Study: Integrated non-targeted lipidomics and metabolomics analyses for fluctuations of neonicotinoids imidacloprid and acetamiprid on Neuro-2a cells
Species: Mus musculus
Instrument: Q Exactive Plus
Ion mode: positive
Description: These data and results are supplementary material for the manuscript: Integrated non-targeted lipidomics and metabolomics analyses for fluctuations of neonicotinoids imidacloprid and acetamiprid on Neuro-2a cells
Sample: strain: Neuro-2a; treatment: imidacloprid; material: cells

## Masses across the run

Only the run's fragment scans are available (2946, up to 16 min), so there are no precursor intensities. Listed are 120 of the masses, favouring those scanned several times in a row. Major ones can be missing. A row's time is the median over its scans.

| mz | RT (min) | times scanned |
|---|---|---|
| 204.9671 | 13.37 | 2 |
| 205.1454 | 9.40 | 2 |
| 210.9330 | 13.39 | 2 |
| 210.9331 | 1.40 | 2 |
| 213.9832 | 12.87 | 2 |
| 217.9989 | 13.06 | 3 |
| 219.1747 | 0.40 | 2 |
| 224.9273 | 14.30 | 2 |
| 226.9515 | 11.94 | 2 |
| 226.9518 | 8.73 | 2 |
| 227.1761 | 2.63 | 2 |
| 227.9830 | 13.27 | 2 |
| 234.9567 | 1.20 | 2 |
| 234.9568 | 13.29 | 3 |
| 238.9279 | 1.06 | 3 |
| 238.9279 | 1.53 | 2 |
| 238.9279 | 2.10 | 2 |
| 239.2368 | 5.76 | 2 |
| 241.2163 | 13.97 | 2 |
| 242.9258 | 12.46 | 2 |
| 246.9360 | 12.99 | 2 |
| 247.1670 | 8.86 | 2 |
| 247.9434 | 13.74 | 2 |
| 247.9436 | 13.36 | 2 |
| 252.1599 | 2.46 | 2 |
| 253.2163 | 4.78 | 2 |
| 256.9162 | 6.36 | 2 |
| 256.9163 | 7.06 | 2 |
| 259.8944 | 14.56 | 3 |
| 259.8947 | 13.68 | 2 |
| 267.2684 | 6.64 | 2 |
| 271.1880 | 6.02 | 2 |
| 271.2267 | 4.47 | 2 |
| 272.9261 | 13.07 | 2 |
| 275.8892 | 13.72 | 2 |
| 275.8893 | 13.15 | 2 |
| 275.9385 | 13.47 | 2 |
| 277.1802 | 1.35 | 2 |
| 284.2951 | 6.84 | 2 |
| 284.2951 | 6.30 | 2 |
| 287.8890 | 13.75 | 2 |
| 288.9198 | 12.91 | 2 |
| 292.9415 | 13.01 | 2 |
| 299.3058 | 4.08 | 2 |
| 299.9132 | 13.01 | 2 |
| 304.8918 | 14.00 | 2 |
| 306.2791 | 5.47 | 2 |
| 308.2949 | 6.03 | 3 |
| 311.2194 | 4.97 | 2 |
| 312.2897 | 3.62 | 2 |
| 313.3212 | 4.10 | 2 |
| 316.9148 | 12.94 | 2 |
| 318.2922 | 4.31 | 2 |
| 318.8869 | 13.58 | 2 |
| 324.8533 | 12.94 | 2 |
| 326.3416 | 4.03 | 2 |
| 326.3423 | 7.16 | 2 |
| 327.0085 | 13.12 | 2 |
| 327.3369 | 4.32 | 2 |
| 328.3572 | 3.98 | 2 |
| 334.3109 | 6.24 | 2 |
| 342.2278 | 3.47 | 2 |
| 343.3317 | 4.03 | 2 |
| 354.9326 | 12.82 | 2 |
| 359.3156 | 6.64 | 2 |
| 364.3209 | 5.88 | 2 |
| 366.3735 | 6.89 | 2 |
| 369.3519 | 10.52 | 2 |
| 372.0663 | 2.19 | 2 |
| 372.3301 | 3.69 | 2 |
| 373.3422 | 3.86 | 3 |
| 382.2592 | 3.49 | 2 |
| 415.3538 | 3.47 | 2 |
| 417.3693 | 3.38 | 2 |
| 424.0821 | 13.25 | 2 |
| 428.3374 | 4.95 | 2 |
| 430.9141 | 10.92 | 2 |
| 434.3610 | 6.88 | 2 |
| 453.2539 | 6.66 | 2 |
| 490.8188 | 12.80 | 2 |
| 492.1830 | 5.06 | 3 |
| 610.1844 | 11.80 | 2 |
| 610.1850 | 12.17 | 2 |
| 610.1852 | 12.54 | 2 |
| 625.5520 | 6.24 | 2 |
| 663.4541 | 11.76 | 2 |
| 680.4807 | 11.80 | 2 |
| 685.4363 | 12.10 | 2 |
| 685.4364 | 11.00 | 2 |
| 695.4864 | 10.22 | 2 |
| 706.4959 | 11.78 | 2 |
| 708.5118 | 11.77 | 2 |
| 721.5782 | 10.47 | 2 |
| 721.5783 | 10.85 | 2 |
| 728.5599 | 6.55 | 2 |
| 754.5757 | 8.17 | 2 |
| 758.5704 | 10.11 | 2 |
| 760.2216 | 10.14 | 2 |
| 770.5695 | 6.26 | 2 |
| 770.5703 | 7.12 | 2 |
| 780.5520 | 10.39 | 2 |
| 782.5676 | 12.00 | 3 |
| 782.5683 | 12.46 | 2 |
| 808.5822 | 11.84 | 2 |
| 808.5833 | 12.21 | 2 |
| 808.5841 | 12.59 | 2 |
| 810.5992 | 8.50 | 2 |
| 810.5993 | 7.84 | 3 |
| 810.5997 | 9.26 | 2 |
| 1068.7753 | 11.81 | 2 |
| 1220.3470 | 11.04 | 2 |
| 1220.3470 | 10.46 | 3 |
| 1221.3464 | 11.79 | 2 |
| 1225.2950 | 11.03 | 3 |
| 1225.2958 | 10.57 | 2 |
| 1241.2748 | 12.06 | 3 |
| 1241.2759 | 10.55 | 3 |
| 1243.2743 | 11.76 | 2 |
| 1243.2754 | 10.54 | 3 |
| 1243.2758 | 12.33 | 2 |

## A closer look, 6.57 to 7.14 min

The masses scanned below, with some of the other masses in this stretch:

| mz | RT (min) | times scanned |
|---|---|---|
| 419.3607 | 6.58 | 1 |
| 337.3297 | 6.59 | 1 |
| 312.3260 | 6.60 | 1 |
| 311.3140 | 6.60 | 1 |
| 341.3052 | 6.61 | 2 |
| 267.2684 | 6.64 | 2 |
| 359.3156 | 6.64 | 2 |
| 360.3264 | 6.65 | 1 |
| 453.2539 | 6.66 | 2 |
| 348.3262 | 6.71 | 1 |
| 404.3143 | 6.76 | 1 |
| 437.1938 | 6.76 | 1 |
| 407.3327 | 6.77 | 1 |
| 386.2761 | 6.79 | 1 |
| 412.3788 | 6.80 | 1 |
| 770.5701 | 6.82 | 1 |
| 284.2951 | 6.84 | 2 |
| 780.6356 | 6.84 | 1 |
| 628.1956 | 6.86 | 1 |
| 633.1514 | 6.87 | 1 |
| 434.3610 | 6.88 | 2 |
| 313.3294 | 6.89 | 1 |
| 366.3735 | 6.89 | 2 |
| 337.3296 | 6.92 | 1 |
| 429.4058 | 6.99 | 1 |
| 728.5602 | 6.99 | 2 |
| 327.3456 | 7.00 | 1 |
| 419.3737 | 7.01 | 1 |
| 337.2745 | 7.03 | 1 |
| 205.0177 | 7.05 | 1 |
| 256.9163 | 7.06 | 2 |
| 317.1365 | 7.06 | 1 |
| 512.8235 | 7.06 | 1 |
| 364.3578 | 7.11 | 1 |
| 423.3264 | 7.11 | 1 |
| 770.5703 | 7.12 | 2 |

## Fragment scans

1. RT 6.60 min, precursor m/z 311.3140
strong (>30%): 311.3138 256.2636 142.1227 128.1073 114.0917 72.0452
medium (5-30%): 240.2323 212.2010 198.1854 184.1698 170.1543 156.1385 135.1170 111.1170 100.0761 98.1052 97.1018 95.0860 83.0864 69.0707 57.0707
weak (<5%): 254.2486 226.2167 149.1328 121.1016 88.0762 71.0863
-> By mass alone: 111.1170 C8H15+, 100.0761 C5H10NO+, 97.1018 C7H13+, 95.0860 C7H11+, 83.0864 C6H11+, 72.0452 C3H6NO+, 69.0707 C5H9+, 57.0707 C4H9+. No formula scored well. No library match.

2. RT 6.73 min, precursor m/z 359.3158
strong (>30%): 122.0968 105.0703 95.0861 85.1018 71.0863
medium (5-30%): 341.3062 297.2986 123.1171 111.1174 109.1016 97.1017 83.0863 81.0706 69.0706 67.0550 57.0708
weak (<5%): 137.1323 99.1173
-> The ion is C21H43O4+.
Peak formulas, by exact mass: 341.3062 C21H41O3+ (loss of H2O); 123.1171 C9H15+; 111.1174 C8H15+; 109.1016 C8H13+; 105.0703 C8H9+; 97.1017 C7H13+; 95.0861 C7H11+; 85.1018 C6H13+; 83.0863 C6H11+; 81.0706 C6H9+; 71.0863 C5H11+; 69.0706 C5H9+; 67.0550 C5H7+; 57.0708 C4H9+

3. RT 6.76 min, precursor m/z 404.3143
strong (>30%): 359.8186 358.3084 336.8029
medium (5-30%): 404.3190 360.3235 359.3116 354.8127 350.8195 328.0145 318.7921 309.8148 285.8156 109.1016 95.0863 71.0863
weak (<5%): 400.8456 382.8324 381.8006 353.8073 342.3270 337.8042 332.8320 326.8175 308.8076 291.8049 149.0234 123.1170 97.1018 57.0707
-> Best ion formula, uncertain: C23H43NNaO3+. This ion alone may not settle the call. Much of the strong signal is not assigned to this ion.

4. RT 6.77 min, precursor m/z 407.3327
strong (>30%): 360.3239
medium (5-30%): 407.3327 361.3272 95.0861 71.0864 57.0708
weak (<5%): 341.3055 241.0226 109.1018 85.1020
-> Best ion formula, uncertain: C23H45NNaO3+. The selected precursor is its M+1 isotope peak.

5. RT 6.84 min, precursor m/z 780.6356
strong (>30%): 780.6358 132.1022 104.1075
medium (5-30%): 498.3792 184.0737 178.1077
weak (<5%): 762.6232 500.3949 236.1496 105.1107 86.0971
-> Ion C46H86NO8+, likely [M]+ of C46H86NO8; structure open. Class: Glycerolipids.
Peak formulas, by exact mass: 780.6358 precursor; 498.3792 C28H52NO6+; 178.1077 C7H16NO4+; 132.1022 C6H14NO2+; 104.1075 C5H14NO+; 86.0971 C5H12N+

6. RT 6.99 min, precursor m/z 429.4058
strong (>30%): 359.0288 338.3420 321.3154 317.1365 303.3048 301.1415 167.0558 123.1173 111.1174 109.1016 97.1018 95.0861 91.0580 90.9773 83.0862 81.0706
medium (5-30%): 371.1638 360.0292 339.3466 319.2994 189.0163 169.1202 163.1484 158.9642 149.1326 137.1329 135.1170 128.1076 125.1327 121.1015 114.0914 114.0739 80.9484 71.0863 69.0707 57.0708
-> Best ion formula, uncertain: C25H53N2O3+. This scan alone may not settle the call.
Peak formulas, by exact mass: 338.3420 C22H44NO+ (loss of C3H9NO2); 321.3154 C22H41O+; 319.2994 C22H39O+; 303.3048 C22H39+; 163.1484 C12H19+; 149.1326 C11H17+; 137.1329 C10H17+; 135.1170 C10H15+; 128.1076 C7H14NO+; 125.1327 C9H17+; 123.1173 C9H15+; 121.1015 C9H13+; 114.0914 C6H12NO+; 111.1174 C8H15+; 109.1016 C8H13+; 97.1018 C7H13+; 95.0861 C7H11+; 83.0862 C6H11+; 81.0706 C6H9+; 71.0863 C5H11+; 69.0707 C5H9+; 57.0708 C4H9+

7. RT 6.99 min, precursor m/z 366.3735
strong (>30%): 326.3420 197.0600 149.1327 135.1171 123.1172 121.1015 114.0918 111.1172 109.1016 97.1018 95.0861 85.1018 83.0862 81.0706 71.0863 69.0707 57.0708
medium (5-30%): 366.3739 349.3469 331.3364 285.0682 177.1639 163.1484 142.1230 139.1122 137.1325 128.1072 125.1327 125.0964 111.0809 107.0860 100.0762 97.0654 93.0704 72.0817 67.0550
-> Ion C24H48NO+, likely [M+H]+ of C24H47NO; structure open. Class: Fatty Acyls.
Peak formulas, by exact mass: 366.3739 precursor; 349.3469 C24H45O+ (loss of NH3); 331.3364 C24H43+ (loss of H2O + NH3); 326.3420 C21H44NO+ (loss of C3H4); 177.1639 C13H21+; 163.1484 C12H19+; 149.1327 C11H17+; 142.1230 C8H16NO+; 139.1122 C9H15O+; 137.1325 C10H17+; 135.1171 C10H15+; 128.1072 C7H14NO+; 125.1327 C9H17+; 125.0964 C8H13O+; 123.1172 C9H15+; 121.1015 C9H13+; 114.0918 C6H12NO+; 111.1172 C8H15+; 111.0809 C7H11O+; 109.1016 C8H13+; 107.0860 C8H11+; 100.0762 C5H10NO+; 97.1018 C7H13+; 97.0654 C6H9O+; 95.0861 C7H11+; 93.0704 C7H9+; 85.1018 C6H13+; 83.0862 C6H11+; 81.0706 C6H9+; 72.0817 C4H10N+; 71.0863 C5H11+; 69.0707 C5H9+; 67.0550 C5H7+; 57.0708 C4H9+

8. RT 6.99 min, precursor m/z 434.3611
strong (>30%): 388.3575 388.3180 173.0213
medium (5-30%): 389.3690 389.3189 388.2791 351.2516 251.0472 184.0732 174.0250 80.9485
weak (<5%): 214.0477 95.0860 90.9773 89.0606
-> Best ion formula, uncertain: C25H49NNaO3+. This ion alone may not settle the call.

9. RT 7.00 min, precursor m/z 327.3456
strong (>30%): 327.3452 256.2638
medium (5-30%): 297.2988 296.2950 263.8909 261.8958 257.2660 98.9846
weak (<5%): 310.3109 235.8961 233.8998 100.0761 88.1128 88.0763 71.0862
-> By mass alone: 100.0761 C5H10NO+, 88.1128 C5H14N+, 88.0763 C4H10NO+, 71.0862 C5H11+. No formula scored well. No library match.

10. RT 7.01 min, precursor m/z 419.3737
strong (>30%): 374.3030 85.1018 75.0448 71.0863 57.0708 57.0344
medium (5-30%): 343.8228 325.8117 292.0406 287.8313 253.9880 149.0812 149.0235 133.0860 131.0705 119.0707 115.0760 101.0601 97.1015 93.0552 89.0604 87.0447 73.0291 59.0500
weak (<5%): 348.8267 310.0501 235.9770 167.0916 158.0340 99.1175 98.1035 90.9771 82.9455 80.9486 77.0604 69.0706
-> [M+H]+ of C24H50O5; a weak lead is 3-(2-hydroxy-3-octadecoxypropoxy)propane-1,2-diol, CCCCCCCCCCCCCCCCCCOCC(O)COCC(O)CO or something close to it. Class: Glycerolipids.
Candidates for C24H50O5 [M+H]+, with the chance of each: 3-(2-hydroxy-3-octadecoxypropoxy)propane-1,2-diol, CCCCCCCCCCCCCCCCCCOCC(O)COCC(O)CO: 30%; CC(C)CCCCCCCCCCCCCCCOCC(O)COCC(O)CO: 23%; CCCCCCC(C)CCCCCCCCCCOCC(O)COCC(O)CO: 5%; other: 42%
Peak formulas, by exact mass: 167.0916 C6H15O5+; 149.0812 C6H13O4+; 131.0705 C6H11O3+; 119.0707 C5H11O3+; 115.0760 C6H11O2+; 101.0601 C5H9O2+; 99.1175 C7H15+; 97.1015 C7H13+; 93.0552 C3H9O3+; 87.0447 C4H7O2+; 85.1018 C6H13+; 75.0448 C3H7O2+; 73.0291 C3H5O2+; 71.0863 C5H11+; 69.0706 C5H9+; 59.0500 C3H7O+; 57.0708 C4H9+; 57.0344 C3H5O+

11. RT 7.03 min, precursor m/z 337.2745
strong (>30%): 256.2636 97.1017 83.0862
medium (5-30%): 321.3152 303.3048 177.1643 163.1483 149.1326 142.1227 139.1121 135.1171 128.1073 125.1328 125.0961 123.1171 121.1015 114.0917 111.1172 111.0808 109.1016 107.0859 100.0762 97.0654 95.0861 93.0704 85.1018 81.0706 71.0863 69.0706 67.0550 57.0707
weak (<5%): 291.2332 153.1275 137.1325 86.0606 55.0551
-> The ion is C21H37O3+.
Peak formulas, by exact mass: 177.1643 C13H21+ (loss of C8H16O3); 163.1483 C12H19+ (loss of C9H18O3); 149.1326 C11H17+ (loss of C10H20O3); 139.1121 C9H15O+ (loss of C12H22O2); 137.1325 C10H17+; 135.1171 C10H15+; 125.1328 C9H17+; 125.0961 C8H13O+; 123.1171 C9H15+; 121.1015 C9H13+; 111.1172 C8H15+; 111.0808 C7H11O+; 109.1016 C8H13+; 107.0859 C8H11+; 97.1017 C7H13+; 97.0654 C6H9O+; 95.0861 C7H11+; 93.0704 C7H9+; 85.1018 C6H13+; 83.0862 C6H11+; 81.0706 C6H9+; 71.0863 C5H11+; 69.0706 C5H9+; 67.0550 C5H7+; 57.0707 C4H9+

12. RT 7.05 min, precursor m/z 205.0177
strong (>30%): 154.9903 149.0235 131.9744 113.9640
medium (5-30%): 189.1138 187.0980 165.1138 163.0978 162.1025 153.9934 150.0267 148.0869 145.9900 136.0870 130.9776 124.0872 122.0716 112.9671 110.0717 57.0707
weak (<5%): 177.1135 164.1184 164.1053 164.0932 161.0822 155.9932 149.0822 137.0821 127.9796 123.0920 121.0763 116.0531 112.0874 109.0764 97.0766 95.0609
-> Probably not a sample metabolite as such: iron adduct ion, FeC7H9N4+.

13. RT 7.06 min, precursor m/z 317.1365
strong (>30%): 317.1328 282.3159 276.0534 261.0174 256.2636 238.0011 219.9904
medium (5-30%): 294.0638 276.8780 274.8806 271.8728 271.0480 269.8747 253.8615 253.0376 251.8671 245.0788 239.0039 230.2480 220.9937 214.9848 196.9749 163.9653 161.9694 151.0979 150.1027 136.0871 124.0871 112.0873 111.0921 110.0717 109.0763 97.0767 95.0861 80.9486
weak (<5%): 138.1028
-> By mass alone: 150.1027 C8H12N3+, 136.0871 C7H10N3+, 124.0871 C6H10N3+, 112.0873 C5H10N3+, 111.0921 C6H11N2+, 110.0717 C5H8N3+, 109.0763 C6H9N2+, 97.0767 C5H9N2+, 95.0861 C7H11+. No formula scored well. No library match.

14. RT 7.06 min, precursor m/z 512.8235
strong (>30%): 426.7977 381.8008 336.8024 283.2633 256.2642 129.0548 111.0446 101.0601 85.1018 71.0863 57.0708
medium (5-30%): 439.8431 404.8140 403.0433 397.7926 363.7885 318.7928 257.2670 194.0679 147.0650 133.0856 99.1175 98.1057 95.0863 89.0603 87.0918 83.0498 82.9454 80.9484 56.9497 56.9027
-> By mass alone: 129.0548 C6H9O3+, 111.0446 C6H7O2+, 101.0601 C5H9O2+, 99.1175 C7H15+, 95.0863 C7H11+, 89.0603 C4H9O2+, 87.0918 C4H11N2+, 85.1018 C6H13+, 83.0498 C5H7O+, 71.0863 C5H11+. Possible markers: 89.0603 (polyethylene glycol unit). No formula scored well. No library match.

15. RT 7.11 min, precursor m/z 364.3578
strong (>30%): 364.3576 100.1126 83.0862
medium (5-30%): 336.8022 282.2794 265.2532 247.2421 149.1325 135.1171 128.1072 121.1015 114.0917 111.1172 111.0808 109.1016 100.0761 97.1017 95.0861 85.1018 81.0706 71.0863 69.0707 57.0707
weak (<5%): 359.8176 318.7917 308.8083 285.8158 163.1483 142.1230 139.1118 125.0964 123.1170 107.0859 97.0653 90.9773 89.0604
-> A weak lead: FA 18:1 amide of cyclohexylamine, C24H45NO, [M+H]+.
Peak formulas, by exact mass: 364.3576 precursor; 282.2794 C18H36NO+ (loss of C6H10); 265.2532 C18H33O+ (loss of C6H13N); 247.2421 C18H31+ (loss of C6H15NO); 163.1483 C12H19+; 149.1325 C11H17+; 142.1230 C8H16NO+; 139.1118 C9H15O+; 135.1171 C10H15+; 128.1072 C7H14NO+; 125.0964 C8H13O+; 123.1170 C9H15+; 121.1015 C9H13+; 114.0917 C6H12NO+; 111.1172 C8H15+; 111.0808 C7H11O+; 109.1016 C8H13+; 107.0859 C8H11+; 100.1126 C6H14N+; 100.0761 C5H10NO+; 97.1017 C7H13+; 97.0653 C6H9O+; 95.0861 C7H11+; 85.1018 C6H13+; 83.0862 C6H11+; 81.0706 C6H9+; 71.0863 C5H11+; 69.0707 C5H9+; 57.0707 C4H9+

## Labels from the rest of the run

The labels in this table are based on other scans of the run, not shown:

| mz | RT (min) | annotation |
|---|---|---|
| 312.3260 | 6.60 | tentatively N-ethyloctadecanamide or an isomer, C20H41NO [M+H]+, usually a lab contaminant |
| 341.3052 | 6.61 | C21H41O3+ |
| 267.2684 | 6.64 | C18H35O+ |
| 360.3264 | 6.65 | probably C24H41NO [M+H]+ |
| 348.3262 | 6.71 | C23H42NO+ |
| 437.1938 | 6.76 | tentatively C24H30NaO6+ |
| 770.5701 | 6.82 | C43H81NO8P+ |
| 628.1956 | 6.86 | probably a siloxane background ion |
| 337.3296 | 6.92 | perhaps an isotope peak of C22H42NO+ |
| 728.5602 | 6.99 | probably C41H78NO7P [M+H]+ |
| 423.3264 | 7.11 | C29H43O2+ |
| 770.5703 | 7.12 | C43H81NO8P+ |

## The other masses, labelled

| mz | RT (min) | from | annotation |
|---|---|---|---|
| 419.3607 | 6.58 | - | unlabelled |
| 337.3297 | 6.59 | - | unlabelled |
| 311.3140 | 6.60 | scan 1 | unlabelled |
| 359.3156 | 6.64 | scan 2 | C21H43O4+ |
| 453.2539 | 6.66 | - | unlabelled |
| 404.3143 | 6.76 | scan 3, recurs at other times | tentatively C23H43NNaO3+ (the spectrum may be mixed) (perhaps background, or a peak's tail) |
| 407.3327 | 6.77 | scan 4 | perhaps an isotope peak of C23H45NNaO3+ |
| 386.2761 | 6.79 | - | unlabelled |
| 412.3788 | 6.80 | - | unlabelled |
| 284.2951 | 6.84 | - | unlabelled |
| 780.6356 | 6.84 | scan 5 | probably C46H86NO8 [M]+ |
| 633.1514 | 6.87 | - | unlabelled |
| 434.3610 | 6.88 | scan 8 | tentatively C25H49NNaO3+ |
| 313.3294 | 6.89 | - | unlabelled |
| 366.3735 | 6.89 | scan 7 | probably C24H47NO [M+H]+ |
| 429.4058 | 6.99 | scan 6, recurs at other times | tentatively C25H53N2O3+ (perhaps background, or a peak's tail) |
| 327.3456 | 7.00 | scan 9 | unlabelled |
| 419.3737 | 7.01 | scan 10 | tentatively 3-(2-hydroxy-3-octadecoxypropoxy)propane-1,2-diol or an isomer, C24H50O5 [M+H]+, usually a lab contaminant |
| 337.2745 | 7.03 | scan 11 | C21H37O3+ |
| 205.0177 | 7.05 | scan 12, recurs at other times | probably an iron adduct ion (perhaps background, or a peak's tail) |
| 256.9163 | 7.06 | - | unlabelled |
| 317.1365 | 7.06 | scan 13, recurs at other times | unlabelled (perhaps background, or a peak's tail) |
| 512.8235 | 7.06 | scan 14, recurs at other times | unlabelled (perhaps background, or a peak's tail) |
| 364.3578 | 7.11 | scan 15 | tentatively FA 18:1 amide of cyclohexylamine, C24H45NO [M+H]+, usually a lab contaminant |